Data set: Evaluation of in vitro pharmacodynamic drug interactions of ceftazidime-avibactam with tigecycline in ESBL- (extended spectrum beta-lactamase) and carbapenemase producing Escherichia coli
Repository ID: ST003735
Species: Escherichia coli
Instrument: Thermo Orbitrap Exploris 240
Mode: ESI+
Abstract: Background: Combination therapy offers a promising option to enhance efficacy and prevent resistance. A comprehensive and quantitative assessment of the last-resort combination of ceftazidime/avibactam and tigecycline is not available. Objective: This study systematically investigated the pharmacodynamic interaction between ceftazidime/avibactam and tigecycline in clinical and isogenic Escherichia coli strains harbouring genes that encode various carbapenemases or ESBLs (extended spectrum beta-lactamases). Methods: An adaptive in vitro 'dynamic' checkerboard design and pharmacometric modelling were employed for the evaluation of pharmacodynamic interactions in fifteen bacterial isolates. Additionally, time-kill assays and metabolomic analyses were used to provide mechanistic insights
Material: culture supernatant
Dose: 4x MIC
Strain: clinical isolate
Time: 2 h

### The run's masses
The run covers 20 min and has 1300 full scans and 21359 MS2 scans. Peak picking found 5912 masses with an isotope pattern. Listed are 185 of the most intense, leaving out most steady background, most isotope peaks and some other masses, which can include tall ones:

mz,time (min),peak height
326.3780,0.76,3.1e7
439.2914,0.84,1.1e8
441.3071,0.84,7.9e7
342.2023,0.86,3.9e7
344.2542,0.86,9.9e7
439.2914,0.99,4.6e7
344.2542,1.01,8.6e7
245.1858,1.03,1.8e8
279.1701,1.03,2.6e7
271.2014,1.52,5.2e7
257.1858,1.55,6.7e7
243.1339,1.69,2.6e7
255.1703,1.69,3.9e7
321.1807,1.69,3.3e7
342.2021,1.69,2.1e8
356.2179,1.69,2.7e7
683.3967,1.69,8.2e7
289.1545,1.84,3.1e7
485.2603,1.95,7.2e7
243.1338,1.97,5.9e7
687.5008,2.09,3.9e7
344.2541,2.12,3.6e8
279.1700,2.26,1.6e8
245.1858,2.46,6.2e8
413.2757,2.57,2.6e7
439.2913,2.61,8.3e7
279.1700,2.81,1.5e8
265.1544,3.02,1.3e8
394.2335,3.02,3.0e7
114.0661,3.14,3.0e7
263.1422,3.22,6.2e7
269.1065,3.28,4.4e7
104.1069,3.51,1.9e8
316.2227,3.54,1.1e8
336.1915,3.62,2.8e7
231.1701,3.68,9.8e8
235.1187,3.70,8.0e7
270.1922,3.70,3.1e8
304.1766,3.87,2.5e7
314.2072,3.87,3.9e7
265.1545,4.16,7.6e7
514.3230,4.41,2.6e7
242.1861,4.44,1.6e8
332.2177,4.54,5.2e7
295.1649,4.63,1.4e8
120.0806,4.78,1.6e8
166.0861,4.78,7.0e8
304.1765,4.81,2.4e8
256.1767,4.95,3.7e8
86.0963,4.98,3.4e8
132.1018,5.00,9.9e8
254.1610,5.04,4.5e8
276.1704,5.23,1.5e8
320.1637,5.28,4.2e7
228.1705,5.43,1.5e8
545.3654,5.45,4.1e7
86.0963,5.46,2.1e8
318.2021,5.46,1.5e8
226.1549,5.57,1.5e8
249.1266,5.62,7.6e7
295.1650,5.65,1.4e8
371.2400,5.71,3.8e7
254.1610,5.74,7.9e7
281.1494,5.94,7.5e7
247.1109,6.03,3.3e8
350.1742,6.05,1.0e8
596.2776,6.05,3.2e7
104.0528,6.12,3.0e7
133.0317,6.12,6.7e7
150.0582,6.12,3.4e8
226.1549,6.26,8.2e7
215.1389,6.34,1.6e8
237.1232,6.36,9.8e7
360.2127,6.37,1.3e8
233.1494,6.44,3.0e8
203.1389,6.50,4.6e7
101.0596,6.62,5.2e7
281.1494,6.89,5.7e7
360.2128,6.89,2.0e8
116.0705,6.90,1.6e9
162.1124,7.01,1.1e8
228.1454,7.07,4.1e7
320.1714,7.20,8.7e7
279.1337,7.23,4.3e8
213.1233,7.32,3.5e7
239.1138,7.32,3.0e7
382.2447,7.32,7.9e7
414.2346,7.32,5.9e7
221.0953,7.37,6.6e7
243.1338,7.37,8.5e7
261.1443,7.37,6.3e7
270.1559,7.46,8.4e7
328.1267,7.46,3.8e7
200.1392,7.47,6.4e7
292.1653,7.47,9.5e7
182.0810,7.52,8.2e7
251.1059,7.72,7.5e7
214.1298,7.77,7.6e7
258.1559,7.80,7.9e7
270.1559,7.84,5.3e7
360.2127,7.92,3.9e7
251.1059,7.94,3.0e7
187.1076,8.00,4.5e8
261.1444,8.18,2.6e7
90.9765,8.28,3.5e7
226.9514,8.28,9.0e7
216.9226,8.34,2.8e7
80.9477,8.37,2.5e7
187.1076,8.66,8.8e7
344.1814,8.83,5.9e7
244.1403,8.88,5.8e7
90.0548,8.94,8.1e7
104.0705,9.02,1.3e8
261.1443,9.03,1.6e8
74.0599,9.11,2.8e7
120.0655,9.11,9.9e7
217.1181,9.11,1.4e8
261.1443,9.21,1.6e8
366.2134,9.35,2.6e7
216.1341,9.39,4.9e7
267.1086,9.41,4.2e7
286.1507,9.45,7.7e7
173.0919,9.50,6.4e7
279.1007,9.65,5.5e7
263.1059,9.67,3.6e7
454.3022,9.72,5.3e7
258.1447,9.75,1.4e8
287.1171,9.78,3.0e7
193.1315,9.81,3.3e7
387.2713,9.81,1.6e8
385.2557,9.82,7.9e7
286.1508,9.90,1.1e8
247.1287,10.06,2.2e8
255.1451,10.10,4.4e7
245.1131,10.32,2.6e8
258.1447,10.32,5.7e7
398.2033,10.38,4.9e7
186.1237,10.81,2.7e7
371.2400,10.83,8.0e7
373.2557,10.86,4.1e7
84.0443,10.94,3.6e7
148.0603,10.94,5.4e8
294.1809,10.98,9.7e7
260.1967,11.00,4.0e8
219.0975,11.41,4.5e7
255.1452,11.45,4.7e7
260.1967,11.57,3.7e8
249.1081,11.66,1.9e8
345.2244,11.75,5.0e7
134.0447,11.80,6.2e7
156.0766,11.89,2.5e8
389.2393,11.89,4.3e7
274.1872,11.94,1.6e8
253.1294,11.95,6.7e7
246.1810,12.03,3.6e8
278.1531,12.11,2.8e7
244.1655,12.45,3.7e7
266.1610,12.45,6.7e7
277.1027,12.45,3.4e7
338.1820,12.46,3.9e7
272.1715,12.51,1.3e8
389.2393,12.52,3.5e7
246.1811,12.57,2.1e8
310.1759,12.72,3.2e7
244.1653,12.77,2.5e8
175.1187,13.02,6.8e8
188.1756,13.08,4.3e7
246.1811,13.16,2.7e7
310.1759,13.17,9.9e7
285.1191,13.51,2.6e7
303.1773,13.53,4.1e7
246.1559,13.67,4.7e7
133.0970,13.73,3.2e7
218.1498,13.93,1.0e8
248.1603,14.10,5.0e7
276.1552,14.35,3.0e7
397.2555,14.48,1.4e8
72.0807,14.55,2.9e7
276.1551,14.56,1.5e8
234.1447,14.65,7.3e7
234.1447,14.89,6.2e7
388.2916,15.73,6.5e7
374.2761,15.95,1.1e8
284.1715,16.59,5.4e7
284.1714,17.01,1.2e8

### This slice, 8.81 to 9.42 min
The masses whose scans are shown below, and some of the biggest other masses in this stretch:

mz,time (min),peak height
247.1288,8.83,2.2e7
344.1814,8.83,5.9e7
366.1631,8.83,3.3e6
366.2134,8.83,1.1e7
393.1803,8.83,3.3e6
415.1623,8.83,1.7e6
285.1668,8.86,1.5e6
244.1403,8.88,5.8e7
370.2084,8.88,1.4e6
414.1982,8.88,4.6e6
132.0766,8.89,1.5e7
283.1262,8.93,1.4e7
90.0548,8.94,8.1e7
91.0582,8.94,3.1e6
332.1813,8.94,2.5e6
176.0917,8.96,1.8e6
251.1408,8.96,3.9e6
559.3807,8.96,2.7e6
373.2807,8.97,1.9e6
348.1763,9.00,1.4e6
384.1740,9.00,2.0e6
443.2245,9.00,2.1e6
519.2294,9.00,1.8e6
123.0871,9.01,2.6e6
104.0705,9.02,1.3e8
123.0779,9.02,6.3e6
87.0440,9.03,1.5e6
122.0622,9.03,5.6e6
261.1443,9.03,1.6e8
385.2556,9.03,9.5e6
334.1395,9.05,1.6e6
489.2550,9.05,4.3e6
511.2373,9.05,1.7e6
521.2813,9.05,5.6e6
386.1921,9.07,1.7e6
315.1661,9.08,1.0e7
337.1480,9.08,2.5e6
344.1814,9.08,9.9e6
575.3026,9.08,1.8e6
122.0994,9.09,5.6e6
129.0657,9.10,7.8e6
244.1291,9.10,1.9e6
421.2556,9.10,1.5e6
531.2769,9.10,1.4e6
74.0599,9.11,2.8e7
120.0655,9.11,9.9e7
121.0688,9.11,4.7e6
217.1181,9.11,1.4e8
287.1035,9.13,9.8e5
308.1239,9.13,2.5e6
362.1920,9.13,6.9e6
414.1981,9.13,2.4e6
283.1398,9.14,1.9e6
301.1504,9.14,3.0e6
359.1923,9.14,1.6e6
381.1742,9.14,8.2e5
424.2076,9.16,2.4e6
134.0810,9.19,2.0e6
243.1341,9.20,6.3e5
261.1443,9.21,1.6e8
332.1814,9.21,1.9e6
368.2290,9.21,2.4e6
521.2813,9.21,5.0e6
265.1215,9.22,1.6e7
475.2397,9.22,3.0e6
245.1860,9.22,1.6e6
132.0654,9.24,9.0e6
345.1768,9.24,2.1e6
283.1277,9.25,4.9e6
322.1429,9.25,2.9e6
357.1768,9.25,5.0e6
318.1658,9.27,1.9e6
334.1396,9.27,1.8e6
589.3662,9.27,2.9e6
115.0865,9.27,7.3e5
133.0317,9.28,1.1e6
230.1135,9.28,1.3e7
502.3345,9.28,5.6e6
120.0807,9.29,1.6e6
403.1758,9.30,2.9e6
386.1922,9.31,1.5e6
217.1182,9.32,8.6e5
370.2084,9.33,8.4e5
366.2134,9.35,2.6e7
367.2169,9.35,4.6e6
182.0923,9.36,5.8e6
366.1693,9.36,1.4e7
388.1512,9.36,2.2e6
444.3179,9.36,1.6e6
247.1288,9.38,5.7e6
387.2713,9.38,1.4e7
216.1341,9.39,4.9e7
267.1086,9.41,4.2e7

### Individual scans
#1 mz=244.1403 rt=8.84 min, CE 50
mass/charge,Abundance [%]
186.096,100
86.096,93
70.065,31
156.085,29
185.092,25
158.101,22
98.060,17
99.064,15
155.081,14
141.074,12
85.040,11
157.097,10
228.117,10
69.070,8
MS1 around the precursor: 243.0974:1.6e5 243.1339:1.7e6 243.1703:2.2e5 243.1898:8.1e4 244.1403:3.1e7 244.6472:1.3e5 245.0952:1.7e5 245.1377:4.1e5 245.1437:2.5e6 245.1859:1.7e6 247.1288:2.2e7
Likely formula C9H17N5O3 ([M+H]+, ion C9H18N5O3+). Likely class: Carboxylic acids and derivatives. This scan alone may not settle the call.
Peaks: 69.070 C5H9+ (loss of C4H9N5O3) | 70.065 C4H8N+ (loss of C5H10N4O3) | 85.040 C3H5N2O+ (loss of C6H13N3O2) | 86.096 C5H12N+ (loss of C4H6N4O3) | 98.060 C5H8NO+ (loss of C4H10N4O2) | 155.081 C7H11N2O2+ (loss of C2H7N3O) | 157.097 C7H13N2O2+ (loss of C2H5N3O) | 185.092 C8H13N2O3+ (loss of CH5N3)

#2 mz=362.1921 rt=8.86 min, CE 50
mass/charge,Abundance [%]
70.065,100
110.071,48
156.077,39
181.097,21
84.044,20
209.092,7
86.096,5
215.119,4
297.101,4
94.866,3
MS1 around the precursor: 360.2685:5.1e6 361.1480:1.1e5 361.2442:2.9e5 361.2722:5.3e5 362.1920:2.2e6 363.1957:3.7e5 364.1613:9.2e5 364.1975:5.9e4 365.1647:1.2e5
Likely formula C15H27N3O7 ([M+H]+, ion C15H28N3O7+). This scan alone may not settle the call.
Chance of each structure for C15H27N3O7 [M+H]+: Thr-Glu-Ile, CCC(C)C(NC(=O)C(CCC(=O)O)NC(=O)C(N)C(C)O)C(=O)O, p=0.15 | Thr-Ile-Glu, CCC(C)C(NC(=O)C(N)C(C)O)C(=O)NC(CCC(=O)O)C(=O)O, p=0.03 | none of these, p=0.82
Peaks: 70.065 C4H8N+ | 84.044 C4H6NO+ | 86.096 C5H12N+ | 110.071 C5H8N3+ | 156.077 C6H10N3O2+ | 181.097 C9H13N2O2+ (loss of C6H15NO5)

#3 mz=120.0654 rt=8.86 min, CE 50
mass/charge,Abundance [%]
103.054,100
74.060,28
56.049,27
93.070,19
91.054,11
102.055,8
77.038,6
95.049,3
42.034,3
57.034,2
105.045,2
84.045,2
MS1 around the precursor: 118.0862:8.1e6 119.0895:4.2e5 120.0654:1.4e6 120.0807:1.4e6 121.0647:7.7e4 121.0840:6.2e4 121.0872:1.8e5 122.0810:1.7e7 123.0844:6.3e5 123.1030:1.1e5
Ion formula C4H10NO3+; adduct and structure open. The spectrum may be mixed.

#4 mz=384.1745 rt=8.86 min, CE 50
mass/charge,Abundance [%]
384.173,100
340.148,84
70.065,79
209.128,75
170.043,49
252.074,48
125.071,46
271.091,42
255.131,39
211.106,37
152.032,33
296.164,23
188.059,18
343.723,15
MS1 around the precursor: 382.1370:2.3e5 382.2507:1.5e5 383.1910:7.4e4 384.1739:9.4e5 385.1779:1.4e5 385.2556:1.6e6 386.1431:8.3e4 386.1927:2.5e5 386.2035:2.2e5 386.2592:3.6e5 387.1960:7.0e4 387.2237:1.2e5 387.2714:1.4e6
Tentatively Thr-Ile-Glu, CCC(C)C(NC(=O)C(N)C(C)O)C(=O)NC(CCC(=O)O)C(=O)O or a related isomer (C15H27N3O7, [M+Na]+).
Peaks: 70.065 C4H8N+ | 125.071 C6H9N2O+ | 152.032 C5H7NNaO3+ | 170.043 C5H9NNaO4+ | 209.128 C11H17N2O2+ (loss of C4H10NNaO5) | 211.106 C8H16N2NaO3+ (loss of C7H11NO4) | 255.131 C10H20N2NaO4+ (loss of C5H7NO3) | 340.148 C13H23N3NaO6+ (loss of C2H4O) | 384.173 C15H27N3NaO7+ precursor

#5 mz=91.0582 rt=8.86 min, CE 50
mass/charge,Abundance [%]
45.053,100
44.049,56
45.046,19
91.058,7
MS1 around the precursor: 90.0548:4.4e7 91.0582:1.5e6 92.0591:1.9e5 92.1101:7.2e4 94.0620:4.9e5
Ion formula C3H8NO2+; adduct and structure open. What was isolated is the M+1 isotope of that ion.

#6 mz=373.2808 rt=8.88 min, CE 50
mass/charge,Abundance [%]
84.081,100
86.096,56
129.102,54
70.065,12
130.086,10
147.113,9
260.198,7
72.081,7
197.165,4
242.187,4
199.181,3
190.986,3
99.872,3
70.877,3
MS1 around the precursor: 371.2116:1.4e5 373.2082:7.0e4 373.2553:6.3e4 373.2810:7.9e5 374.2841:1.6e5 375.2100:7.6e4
Tentatively Leu-Lys-Leu, CC(C)CC(N)C(=O)NC(CCCCN)C(=O)NC(CC(C)C)C(=O)O or a related isomer (C18H36N4O4, [M+H]+). Likely class: Polypeptides.
Peaks: 70.065 C4H8N+ | 72.081 C4H10N+ | 84.081 C5H10N+ | 86.096 C5H12N+ | 129.102 C6H13N2O+ | 130.086 C6H12NO2+ | 147.113 C6H15N2O2+ | 197.165 C11H21N2O+ (loss of C7H16N2O3)

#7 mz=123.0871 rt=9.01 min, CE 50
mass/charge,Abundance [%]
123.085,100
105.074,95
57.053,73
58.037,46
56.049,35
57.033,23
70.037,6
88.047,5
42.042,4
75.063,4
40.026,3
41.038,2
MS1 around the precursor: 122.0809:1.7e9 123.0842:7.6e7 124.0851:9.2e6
Unknown.

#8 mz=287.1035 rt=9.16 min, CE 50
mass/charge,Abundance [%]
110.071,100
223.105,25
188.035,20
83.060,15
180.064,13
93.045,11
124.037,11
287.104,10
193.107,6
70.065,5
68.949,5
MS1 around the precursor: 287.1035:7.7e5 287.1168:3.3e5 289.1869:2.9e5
Ion formula C10H20N2NaO4S+; adduct and structure open. This scan alone may not settle the call.

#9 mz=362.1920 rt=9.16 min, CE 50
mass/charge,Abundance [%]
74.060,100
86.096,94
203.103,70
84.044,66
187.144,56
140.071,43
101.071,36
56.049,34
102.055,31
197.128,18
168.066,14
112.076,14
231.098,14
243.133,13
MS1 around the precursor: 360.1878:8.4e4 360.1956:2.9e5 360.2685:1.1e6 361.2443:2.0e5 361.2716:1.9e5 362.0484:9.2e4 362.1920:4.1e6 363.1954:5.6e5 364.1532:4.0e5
Tentatively Thr-Glu-Ile, CCC(C)C(NC(=O)C(CCC(=O)O)NC(=O)C(N)C(C)O)C(=O)O or a related isomer (C15H27N3O7, [M+H]+).
Chance of each structure for C15H27N3O7 [M+H]+: Thr-Glu-Ile, CCC(C)C(NC(=O)C(CCC(=O)O)NC(=O)C(N)C(C)O)C(=O)O, p=0.17 | Thr-Ile-Glu, CCC(C)C(NC(=O)C(N)C(C)O)C(=O)NC(CCC(=O)O)C(=O)O, p=0.03 | none of these, p=0.80
Peaks: 56.049 C3H6N+ | 74.060 C3H8NO+ | 84.044 C4H6NO+ | 86.096 C5H12N+ | 101.071 C4H9N2O+ | 102.055 C4H8NO2+ | 112.076 C6H10NO+ | 140.071 C7H10NO2+ | 168.066 C8H10NO3+ (loss of C7H18N2O4) | 187.144 C9H19N2O2+ (loss of C6H9NO5) | 197.128 C10H17N2O2+ (loss of C5H11NO5) | 203.103 C8H15N2O4+ (loss of C7H13NO3) | 231.098 C9H15N2O5+ (loss of C6H13NO2) | 243.133 C11H19N2O4+ (loss of C4H9NO3)

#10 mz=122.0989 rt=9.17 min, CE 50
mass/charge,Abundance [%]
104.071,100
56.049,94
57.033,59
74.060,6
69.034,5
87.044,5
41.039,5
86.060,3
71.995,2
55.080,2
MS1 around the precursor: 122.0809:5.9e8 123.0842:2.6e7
Not annotated. The spectrum may be mixed.

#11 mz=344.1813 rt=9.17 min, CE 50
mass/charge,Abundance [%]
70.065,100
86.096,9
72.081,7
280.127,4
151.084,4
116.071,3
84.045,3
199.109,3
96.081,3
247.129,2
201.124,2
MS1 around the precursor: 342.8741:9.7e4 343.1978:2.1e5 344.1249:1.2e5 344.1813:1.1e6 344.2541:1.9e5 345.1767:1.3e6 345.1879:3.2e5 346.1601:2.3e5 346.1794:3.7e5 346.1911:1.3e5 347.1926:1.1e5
Tentatively Pro-Glu-Val, CC(C)C(NC(=O)C(CCC(=O)O)NC(=O)C1CCCN1)C(=O)O or a related isomer (C15H25N3O6, [M+H]+).
Chance of each structure for C15H25N3O6 [M+H]+: Pro-Glu-Val, CC(C)C(NC(=O)C(CCC(=O)O)NC(=O)C1CCCN1)C(=O)O, p=0.43 | none of these, p=0.57
Peaks: 70.065 C4H8N+ | 72.081 C4H10N+ | 86.096 C5H12N+

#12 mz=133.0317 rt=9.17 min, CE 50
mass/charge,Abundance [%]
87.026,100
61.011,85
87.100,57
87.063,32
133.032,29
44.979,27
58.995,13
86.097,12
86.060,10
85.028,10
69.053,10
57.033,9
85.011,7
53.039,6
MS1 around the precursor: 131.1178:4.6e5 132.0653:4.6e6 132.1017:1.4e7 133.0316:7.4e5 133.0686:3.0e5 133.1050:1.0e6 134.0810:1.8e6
Precursor loses CH2O2 to 87.026. Small ions: 85.028 C4H5O2+, 57.033 C3H5O+, 53.039 C4H5+. The spectrum may be mixed.

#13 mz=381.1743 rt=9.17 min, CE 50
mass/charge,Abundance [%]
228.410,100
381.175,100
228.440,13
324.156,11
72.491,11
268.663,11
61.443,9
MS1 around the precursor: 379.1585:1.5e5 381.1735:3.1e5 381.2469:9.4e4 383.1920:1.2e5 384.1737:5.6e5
Tentative composition C15H26N4NaO6+. This ion alone may not settle the call. Some main peaks are unassigned, so the spectrum may be mixed.

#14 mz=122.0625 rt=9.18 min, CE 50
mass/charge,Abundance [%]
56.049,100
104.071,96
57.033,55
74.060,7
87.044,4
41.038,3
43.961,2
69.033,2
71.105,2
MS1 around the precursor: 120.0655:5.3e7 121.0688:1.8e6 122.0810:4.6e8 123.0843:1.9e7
Tentative composition C4H10NO3+. What was isolated is the M+2 isotope of that ion. The spectrum may be mixed.

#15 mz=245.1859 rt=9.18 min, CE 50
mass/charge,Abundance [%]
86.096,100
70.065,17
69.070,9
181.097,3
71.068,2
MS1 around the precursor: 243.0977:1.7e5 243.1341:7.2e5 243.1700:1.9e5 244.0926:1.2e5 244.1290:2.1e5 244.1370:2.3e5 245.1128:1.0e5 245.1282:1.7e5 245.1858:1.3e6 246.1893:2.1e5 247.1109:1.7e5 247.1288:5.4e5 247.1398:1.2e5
Tentatively H-Leu-Ile-OH, CCC(C)C(NC(=O)C(N)CC(C)C)C(=O)O or a related isomer (C12H24N2O3, [M+H]+). Likely class: Carboxylic acids and derivatives.
Peaks: 69.070 C5H9+ (loss of C7H16N2O3) | 70.065 C4H8N+ (loss of C8H17NO3) | 86.096 C5H12N+ (loss of C7H13NO3)

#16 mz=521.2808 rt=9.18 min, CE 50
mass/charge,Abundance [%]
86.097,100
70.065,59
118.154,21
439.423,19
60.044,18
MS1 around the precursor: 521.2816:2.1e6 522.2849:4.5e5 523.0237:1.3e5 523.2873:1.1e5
Tentative composition C22H41N4O10+. This ion alone may not settle the call.
Peaks: 60.044 C2H6NO+ | 70.065 C4H8N+ | 86.097 C5H12N+

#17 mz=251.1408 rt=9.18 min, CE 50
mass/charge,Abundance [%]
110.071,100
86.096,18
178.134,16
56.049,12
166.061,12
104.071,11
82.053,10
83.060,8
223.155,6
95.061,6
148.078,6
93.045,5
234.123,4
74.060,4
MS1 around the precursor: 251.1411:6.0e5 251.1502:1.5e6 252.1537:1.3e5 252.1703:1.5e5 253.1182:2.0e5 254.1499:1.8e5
Small ions: 104.071 C4H10NO2+, 95.061 C5H7N2+, 86.096 C5H12N+, 83.060 C4H7N2+, 56.049 C3H6N+. Often a marker: 86.096 (leucine or isoleucine immonium); isomers are possible. The spectrum may be mixed.

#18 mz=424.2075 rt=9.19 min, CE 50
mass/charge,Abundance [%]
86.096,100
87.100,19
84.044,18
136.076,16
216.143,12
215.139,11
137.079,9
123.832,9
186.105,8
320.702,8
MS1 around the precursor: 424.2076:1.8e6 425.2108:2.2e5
Tentative composition C20H30N3O7+.
Chance of each structure for C20H29N3O7 [M+H]+: Leu-Tyr-Glu, CC(C)CC(N)C(=O)NC(Cc1ccc(O)cc1)C(=O)NC(CCC(=O)O)C(=O)O, p=0.07 | Leu-Glu-Tyr, CC(C)CC(N)C(=O)NC(CCC(=O)O)C(=O)NC(Cc1ccc(O)cc1)C(=O)O, p=0.04 | Ile-Glu-Tyr, CCC(C)C(N)C(=O)NC(CCC(=O)O)C(=O)NC(Cc1ccc(O)cc1)C(=O)O, p=0.03 | Ile-Tyr-Glu, CCC(C)C(N)C(=O)NC(Cc1ccc(O)cc1)C(=O)NC(CCC(=O)O)C(=O)O, p=0.03 | none of these, p=0.83
Peaks: 84.044 C4H6NO+ | 86.096 C5H12N+ | 136.076 C8H10NO+ | 215.139 C10H19N2O3+

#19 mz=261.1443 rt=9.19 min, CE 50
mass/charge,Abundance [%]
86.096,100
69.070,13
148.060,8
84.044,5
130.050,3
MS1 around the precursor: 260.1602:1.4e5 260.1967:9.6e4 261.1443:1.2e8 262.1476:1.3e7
Level 3: C11H20N2O5 | [M+H]+ | Leu-Glu or isomer | CC(C)CC(N)C(=O)NC(CCC(=O)O)C(=O)O Ambiguous: Isoleucylglutamate (CCC(C)C(N)C(=O)NC(CCC(=O)O)C(=O)O) fits too. Belongs to Organic acids and derivatives / Carboxylic acids and derivatives.
Peaks: 69.070 C5H9+ (loss of C6H12N2O5) | 84.044 C4H6NO+ (loss of C7H15NO4) | 86.096 C5H12N+ (loss of C6H9NO5) | 130.050 C5H8NO3+ (loss of C6H13NO2) | 148.060 C5H10NO4+ (loss of C6H11NO)

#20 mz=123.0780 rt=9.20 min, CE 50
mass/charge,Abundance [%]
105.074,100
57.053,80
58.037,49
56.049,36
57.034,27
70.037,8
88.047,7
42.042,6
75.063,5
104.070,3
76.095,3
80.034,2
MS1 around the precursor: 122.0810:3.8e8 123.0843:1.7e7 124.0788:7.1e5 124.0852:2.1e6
Small ions: 57.034 C3H5O+, 56.049 C3H6N+. The spectrum may be mixed.

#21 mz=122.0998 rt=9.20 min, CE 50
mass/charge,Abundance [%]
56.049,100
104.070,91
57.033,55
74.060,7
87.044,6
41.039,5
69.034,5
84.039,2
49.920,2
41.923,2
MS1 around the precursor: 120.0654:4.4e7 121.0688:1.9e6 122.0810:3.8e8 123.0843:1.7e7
No confident match or formula. The spectrum may be mixed.

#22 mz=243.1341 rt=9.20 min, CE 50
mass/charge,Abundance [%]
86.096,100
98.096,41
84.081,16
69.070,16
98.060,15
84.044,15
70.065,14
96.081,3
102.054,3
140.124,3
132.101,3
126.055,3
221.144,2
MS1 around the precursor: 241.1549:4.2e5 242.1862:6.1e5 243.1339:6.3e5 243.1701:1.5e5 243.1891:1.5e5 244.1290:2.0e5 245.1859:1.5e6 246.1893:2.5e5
Ion formula C11H19N2O4+; adduct and structure open. This scan alone may not settle the call.
Peaks: 69.070 C5H9+ (loss of C6H10N2O4) | 70.065 C4H8N+ (loss of C7H11NO4) | 84.044 C4H6NO+ (loss of C7H13NO3) | 84.081 C5H10N+ (loss of C6H9NO4) | 86.096 C5H12N+ (loss of C6H7NO4) | 98.060 C5H8NO+ (loss of C6H11NO3) | 98.096 C6H12N+ (loss of C5H7NO4)

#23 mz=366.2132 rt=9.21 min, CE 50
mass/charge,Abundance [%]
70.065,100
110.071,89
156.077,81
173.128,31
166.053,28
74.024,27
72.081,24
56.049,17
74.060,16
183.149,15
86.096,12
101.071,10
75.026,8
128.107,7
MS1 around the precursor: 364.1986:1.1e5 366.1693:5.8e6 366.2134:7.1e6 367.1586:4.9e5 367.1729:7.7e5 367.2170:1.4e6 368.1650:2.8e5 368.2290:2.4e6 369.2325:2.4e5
Tentatively CCC(C)C(NC(=O)C1CCCN1)C(=O)NC(Cc1cnc[nH]1)C(=O)O or a related isomer (C17H27N5O4, [M+H]+).
Chance of each structure for C17H27N5O4 [M+H]+: CCC(C)C(NC(=O)C1CCCN1)C(=O)NC(Cc1cnc[nH]1)C(=O)O, p=0.18 | CC(C)CC(NC(=O)C1CCCN1)C(=O)NC(Cc1cnc[nH]1)C(=O)O, p=0.08 | none of these, p=0.74
Peaks: 56.049 C3H6N+ | 70.065 C4H8N+ | 72.081 C4H10N+ | 74.024 C2H4NO2+ | 74.060 C3H8NO+ | 86.096 C5H12N+ | 101.071 C4H9N2O+ | 110.071 C5H8N3+ | 128.107 C7H14NO+ | 156.077 C6H10N3O2+ | 166.053 C11H6N2+• | 173.128 C8H17N2O2+ (loss of C9H11N3O2) | 183.149 C10H19N2O+ (loss of C7H9N3O3)

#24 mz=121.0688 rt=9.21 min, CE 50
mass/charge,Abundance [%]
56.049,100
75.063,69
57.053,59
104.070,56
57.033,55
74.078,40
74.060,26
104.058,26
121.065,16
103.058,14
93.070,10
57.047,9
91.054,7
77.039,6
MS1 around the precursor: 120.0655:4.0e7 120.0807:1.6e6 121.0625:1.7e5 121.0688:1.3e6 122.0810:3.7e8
Ion formula C4H10NO3+; adduct and structure open. What was isolated is the M+1 isotope of that ion.

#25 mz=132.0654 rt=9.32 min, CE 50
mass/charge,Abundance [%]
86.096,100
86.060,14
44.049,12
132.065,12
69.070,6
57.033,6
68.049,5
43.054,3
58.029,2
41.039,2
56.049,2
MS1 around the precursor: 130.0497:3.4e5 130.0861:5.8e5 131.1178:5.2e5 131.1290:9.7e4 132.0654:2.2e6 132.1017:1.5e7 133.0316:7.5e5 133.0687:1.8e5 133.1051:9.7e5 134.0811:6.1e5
Ion formula C5H10NO3+; adduct and structure open. Some main peaks are unassigned, so the spectrum may be mixed. The spectrum may be mixed.

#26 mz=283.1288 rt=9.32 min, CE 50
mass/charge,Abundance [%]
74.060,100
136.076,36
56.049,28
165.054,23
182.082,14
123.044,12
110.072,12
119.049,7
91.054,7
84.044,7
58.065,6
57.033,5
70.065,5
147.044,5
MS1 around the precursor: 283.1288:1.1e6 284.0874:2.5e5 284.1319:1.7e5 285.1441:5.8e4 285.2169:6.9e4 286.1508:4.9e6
Likely Thr-Tyr, CC(O)C(N)C(=O)NC(Cc1ccc(O)cc1)C(=O)O or a close isomer (C13H18N2O5, [M+H]+). Likely class: Carboxylic acids and derivatives.
Peaks: 56.049 C3H6N+ | 57.033 C3H5O+ | 58.065 C3H8N+ | 70.065 C4H8N+ | 74.060 C3H8NO+ | 84.044 C4H6NO+ (loss of C9H13NO4) | 91.054 C7H7+ (loss of C6H12N2O5) | 119.049 C8H7O+ (loss of C5H12N2O4) | 123.044 C7H7O2+ (loss of C6H12N2O3) | 136.076 C8H10NO+ (loss of C5H9NO4) | 147.044 C9H7O2+ (loss of C4H12N2O3) | 165.054 C9H9O3+ (loss of C4H10N2O2) | 182.082 C9H12NO3+ (loss of C4H7NO2)

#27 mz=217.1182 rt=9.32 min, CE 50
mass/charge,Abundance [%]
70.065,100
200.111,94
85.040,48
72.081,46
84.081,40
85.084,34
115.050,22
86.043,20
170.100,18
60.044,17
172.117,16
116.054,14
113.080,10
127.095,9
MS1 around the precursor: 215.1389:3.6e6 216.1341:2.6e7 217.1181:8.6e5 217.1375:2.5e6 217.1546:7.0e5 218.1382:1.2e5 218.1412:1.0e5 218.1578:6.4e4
Tentative composition C9H17N2O4+. The spectrum may be mixed.
Peaks: 60.044 C2H6NO+ (loss of C7H11NO3) | 70.065 C4H8N+ (loss of C5H9NO4) | 72.081 C4H10N+ (loss of C5H7NO4) | 84.081 C5H10N+ (loss of C4H7NO4) | 85.040 C3H5N2O+ (loss of C6H12O3) | 115.050 C4H7N2O2+ (loss of C5H10O2)

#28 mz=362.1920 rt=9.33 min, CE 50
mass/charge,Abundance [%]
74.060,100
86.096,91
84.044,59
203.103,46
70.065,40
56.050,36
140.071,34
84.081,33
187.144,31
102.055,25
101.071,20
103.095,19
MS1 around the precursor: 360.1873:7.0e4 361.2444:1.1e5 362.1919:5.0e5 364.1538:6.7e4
Tentatively Thr-Glu-Ile, CCC(C)C(NC(=O)C(CCC(=O)O)NC(=O)C(N)C(C)O)C(=O)O or a related isomer (C15H27N3O7, [M+H]+). Likely class: Polypeptides.
Peaks: 56.050 C3H6N+ | 70.065 C4H8N+ | 74.060 C3H8NO+ | 84.044 C4H6NO+ | 84.081 C5H10N+ | 86.096 C5H12N+ | 101.071 C4H9N2O+ | 102.055 C4H8NO2+ | 140.071 C7H10NO2+ | 187.144 C9H19N2O2+ (loss of C6H9NO5) | 203.103 C8H15N2O4+ (loss of C7H13NO3)

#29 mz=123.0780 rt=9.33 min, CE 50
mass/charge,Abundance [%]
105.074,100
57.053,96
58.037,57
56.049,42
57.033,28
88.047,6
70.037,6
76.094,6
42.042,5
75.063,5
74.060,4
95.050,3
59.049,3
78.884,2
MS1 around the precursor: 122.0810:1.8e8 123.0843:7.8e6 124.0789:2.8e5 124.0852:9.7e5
Small ions: 57.033 C3H5O+, 56.049 C3H6N+. The spectrum may be mixed.

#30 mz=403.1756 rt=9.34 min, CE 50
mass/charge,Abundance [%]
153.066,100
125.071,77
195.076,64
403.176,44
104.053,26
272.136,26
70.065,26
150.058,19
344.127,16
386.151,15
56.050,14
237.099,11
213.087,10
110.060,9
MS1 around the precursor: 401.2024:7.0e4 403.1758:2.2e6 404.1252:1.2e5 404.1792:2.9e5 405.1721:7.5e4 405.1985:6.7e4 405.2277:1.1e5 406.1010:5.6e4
Candidate ion formulas, none certain: C15H27N6O5S+ 0.65. Top candidate: [M+H]+ of C15H26N6O5S. If C15H27N6O5S+: fragment formulas: 344.127 C14H22N3O5S+, 272.136 C10H18N5O4+, 237.099 C10H13N4O3+, 195.076 C9H11N2O3+, 153.066 C7H9N2O2+, 150.058 C5H12NO2S+, 125.071 C6H9N2O+, 110.060 C6H8NO+, 104.053 C4H10NS+, 70.065 C4H8N+, 56.050 C3H6N+.

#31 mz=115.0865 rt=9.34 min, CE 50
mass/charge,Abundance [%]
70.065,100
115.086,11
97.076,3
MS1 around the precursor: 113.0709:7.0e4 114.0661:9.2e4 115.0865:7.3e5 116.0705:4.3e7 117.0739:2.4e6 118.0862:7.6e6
Ion formula C5H11N2O+; adduct and structure open. Likely class: Carboxylic acids and derivatives.
Peaks: 70.065 C4H8N+ (loss of CH3NO) | 115.086 C5H11N2O+ precursor

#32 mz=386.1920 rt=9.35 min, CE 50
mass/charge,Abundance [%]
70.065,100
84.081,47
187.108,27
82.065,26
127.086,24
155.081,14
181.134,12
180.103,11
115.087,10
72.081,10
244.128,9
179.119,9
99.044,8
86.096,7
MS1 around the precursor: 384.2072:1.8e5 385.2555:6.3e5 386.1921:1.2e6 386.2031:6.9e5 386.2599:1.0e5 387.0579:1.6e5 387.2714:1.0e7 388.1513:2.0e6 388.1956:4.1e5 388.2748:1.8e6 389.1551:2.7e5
Tentative composition C17H28N3O7+. The call may need more than this one scan.
Peaks: 70.065 C4H8N+ | 72.081 C4H10N+ | 82.065 C5H8N+ | 84.081 C5H10N+ | 86.096 C5H12N+ | 99.044 C5H7O2+ | 115.087 C5H11N2O+ | 127.086 C6H11N2O+ | 155.081 C7H11N2O2+ | 179.119 C10H15N2O+ | 180.103 C10H14NO2+ | 181.134 C10H17N2O+ | 187.108 C8H15N2O3+ (loss of C9H13NO4) | 244.128 C10H18N3O4+ (loss of C7H10O3)

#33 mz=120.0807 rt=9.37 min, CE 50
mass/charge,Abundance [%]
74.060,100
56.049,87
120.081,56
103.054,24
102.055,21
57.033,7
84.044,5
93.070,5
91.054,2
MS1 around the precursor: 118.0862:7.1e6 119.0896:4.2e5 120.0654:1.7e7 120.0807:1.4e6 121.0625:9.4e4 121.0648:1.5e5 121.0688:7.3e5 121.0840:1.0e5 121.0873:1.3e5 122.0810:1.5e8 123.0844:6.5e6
Ion formula C8H10N+; adduct and structure open. May be an in-source fragment. The spectrum may be mixed.

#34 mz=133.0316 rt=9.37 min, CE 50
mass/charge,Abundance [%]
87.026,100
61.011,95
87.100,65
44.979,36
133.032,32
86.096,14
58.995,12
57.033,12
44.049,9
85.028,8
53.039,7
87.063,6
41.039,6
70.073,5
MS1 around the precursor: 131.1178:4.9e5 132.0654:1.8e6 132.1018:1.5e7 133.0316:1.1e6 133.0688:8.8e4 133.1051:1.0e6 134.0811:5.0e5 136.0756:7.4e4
Precursor loses CH2O2 to 87.026. Small ions: 85.028 C4H5O2+, 57.033 C3H5O+, 53.039 C4H5+, 41.039 C3H5+. The spectrum may be mixed.

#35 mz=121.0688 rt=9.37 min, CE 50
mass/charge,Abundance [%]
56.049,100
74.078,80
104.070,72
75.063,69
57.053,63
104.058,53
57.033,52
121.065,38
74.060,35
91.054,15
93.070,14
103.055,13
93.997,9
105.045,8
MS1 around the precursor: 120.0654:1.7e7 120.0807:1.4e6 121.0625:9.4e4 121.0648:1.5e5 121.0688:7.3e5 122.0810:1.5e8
Ion formula C4H10NO3+; adduct and structure open. What was isolated is the M+1 isotope of that ion.

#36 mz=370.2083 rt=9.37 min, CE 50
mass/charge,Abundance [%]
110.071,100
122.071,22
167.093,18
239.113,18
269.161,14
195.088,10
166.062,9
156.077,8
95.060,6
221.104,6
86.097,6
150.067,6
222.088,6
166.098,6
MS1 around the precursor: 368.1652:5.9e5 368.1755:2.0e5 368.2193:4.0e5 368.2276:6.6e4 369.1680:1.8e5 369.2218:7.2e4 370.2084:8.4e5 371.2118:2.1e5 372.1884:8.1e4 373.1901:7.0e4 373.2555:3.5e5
Tentatively CCC(C)C(NC(=O)C(Cc1cnc[nH]1)NC(=O)C(N)C(C)O)C(=O)O or a related isomer (C16H27N5O5, [M+H]+). Likely class: Polypeptides.
Peaks: 86.097 C5H12N+ | 95.060 C5H7N2+ | 110.071 C5H8N3+ | 122.071 C6H8N3+ | 150.067 C7H8N3O+ | 156.077 C6H10N3O2+ | 166.062 C7H8N3O2+ | 166.098 C8H12N3O+ | 167.093 C7H11N4O+ | 195.088 C8H11N4O2+ (loss of C8H17NO3) | 221.104 C10H13N4O2+ (loss of C6H15NO3) | 239.113 C10H15N4O3+ (loss of C6H13NO2) | 269.161 C12H21N4O3+ (loss of C4H7NO2)

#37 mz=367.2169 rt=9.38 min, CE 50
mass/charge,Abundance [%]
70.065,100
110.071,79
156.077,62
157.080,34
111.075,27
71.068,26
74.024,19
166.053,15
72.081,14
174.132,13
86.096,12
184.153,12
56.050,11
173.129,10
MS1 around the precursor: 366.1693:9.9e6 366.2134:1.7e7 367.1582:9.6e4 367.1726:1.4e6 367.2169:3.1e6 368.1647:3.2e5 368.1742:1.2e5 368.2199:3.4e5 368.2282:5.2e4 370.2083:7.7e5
Tentatively CCC(C)C(NC(=O)C1CCCN1)C(=O)NC(Cc1cnc[nH]1)C(=O)O or a related isomer (C17H27N5O4, [M+H]+). What was isolated is the M+1 isotope of that ion.

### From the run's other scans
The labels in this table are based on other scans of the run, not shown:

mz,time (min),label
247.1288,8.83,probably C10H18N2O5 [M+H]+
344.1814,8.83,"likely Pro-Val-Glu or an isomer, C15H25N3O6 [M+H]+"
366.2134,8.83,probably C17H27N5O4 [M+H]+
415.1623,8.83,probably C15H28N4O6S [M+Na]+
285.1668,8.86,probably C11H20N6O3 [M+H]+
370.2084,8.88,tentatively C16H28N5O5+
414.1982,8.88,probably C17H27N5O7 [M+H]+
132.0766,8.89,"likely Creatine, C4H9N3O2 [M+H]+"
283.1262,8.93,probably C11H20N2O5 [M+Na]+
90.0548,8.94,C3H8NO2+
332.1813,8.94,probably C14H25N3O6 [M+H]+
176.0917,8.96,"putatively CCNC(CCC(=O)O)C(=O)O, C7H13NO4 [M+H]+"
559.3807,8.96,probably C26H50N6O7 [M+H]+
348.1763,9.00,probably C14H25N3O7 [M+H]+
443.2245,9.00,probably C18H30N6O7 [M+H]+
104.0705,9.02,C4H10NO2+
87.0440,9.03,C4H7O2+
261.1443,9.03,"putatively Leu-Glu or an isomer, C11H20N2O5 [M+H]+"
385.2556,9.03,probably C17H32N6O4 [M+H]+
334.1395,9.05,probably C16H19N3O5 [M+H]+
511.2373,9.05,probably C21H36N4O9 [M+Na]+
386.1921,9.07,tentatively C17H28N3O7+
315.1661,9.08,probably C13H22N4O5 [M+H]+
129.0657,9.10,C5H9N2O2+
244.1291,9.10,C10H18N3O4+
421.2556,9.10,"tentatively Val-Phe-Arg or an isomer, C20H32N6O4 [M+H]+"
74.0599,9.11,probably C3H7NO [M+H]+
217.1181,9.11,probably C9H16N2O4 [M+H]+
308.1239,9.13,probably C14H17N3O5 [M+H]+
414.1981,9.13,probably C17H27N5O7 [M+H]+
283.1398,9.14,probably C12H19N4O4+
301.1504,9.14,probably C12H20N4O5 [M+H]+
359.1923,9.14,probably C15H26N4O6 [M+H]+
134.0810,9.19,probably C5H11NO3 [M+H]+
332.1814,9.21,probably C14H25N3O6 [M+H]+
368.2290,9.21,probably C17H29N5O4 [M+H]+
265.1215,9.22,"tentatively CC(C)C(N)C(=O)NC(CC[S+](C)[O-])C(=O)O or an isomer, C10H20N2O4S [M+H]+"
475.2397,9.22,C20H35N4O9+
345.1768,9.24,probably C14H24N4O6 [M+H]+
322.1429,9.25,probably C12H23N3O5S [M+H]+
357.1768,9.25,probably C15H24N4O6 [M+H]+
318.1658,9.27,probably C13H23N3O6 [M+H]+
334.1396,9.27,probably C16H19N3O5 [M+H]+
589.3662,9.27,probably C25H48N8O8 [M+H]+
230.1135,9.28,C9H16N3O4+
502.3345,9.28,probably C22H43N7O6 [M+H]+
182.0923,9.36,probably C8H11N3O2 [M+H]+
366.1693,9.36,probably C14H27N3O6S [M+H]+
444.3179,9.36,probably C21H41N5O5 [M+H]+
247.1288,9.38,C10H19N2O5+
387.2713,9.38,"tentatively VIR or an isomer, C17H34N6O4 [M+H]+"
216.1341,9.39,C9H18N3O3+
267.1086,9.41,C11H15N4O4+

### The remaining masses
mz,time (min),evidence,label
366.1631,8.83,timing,probably [M+Na]+ of the molecule that gives 344.1814 (likely Pro-Val-Glu or an isomer)
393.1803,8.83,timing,probably [M+H]+ of the molecule that gives 415.1623 (C15H28N4O6S)
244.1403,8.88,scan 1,probably C9H17N5O3 [M+H]+
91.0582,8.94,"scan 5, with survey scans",probably an isotope peak of 90.0548
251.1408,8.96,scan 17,unknown
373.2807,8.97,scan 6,"tentatively Leu-Lys-Leu or an isomer, C18H36N4O4 [M+H]+"
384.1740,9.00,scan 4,"tentatively Thr-Ile-Glu or an isomer, C15H27N3O7 [M+Na]+"
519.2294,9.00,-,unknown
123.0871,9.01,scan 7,unknown
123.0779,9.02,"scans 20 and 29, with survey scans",probably an isotope peak of 122.0810
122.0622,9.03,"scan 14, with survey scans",probably an isotope peak of 120.0655
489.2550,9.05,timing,probably [M+H]+ of the molecule that gives 511.2373 (C21H36N4O9)
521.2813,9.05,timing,probably [2M+H]+ of the molecule that gives 261.1443 (putatively Leu-Glu or an isomer)
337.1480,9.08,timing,probably [M+Na]+ of the molecule that gives 315.1661 (C13H22N4O5)
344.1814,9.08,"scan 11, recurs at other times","tentatively Pro-Glu-Val or an isomer, C15H25N3O6 [M+H]+ (perhaps background, or a peak's tail)"
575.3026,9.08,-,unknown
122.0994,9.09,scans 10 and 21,unknown
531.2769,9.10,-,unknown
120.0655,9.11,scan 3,probably C4H10NO3+ (the spectrum may be mixed)
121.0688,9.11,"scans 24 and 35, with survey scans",probably an isotope peak of 120.0655
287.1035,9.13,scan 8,probably C10H20N2NaO4S+
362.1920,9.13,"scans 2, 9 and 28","tentatively Thr-Glu-Ile or an isomer, C15H27N3O7 [M+H]+"
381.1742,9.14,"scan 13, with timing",probably [M+Na]+ of the molecule that gives 359.1923 (C15H26N4O6)
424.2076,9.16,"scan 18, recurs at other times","tentatively C20H30N3O7+ (perhaps background, or a peak's tail)"
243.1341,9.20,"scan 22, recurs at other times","probably C11H19N2O4+ (perhaps background, or a peak's tail)"
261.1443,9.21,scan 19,"tentatively Leu-Glu or an isomer, C11H20N2O5 [M+H]+"
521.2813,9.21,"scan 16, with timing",probably [2M+H]+ of the molecule that gives 261.1443 (tentatively Leu-Glu or an isomer)
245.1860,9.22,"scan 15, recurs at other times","tentatively H-Leu-Ile-OH or an isomer, C12H24N2O3 [M+H]+ (perhaps background, or a peak's tail)"
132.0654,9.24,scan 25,probably C5H10NO3+ (the spectrum may be mixed)
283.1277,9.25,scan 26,"likely Thr-Tyr or an isomer, C13H18N2O5 [M+H]+"
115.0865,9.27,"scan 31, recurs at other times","C5H11N2O+ (perhaps background, or a peak's tail)"
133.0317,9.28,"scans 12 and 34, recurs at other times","unknown (perhaps background, or a peak's tail)"
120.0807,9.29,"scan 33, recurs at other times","probably C8H10N+ (the spectrum may be mixed) (perhaps background, or a peak's tail)"
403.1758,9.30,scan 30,unknown
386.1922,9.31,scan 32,tentatively C17H28N3O7+
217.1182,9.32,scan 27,tentatively C9H17N2O4+ (the spectrum may be mixed)
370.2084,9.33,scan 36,"tentatively CCC(C)C(NC(=O)C(Cc1cnc[nH]1)NC(=O)C(N)C(C)O)C(=O)O or an isomer, C16H27N5O5 [M+H]+"
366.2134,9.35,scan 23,"tentatively CCC(C)C(NC(=O)C1CCCN1)C(=O)NC(Cc1cnc[nH]1)C(=O)O or an isomer, C17H27N5O4 [M+H]+"
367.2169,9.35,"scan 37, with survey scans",probably an isotope peak of 366.2134
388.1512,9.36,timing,probably [M+Na]+ of the molecule that gives 366.1693 (C14H27N3O6S)

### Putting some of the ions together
- At 8.83 min, 2 masses probably come from one molecule, likely Pro-Val-Glu or an isomer (C15H25N3O6): 344.1814 [M+H]+ and 366.1631 [M+Na]+.
- At 8.83 min, 2 masses probably come from one molecule, C15H28N4O6S: 415.1623 [M+Na]+ and 393.1803 [M+H]+.
- At 9.03 min, 2 masses probably come from one molecule, putatively Leu-Glu or an isomer (C11H20N2O5): 261.1443 [M+H]+ and 521.2813 [2M+H]+.
- At 9.05 min, 2 masses probably come from one molecule, C21H36N4O9: 511.2373 [M+Na]+ and 489.2550 [M+H]+.
- At 9.08 min, 2 masses probably come from one molecule, C13H22N4O5: 315.1661 [M+H]+ and 337.1480 [M+Na]+.
- At 9.14 min, 2 masses probably come from one molecule, C15H26N4O6: 359.1923 [M+H]+ and 381.1742 [M+Na]+.
- At 9.21 min, 2 masses probably come from one molecule, tentatively Leu-Glu or an isomer (C11H20N2O5): 261.1443 [M+H]+ and 521.2813 [2M+H]+.
- At 9.36 min, 2 masses probably come from one molecule, C14H27N3O6S: 366.1693 [M+H]+ and 388.1512 [M+Na]+.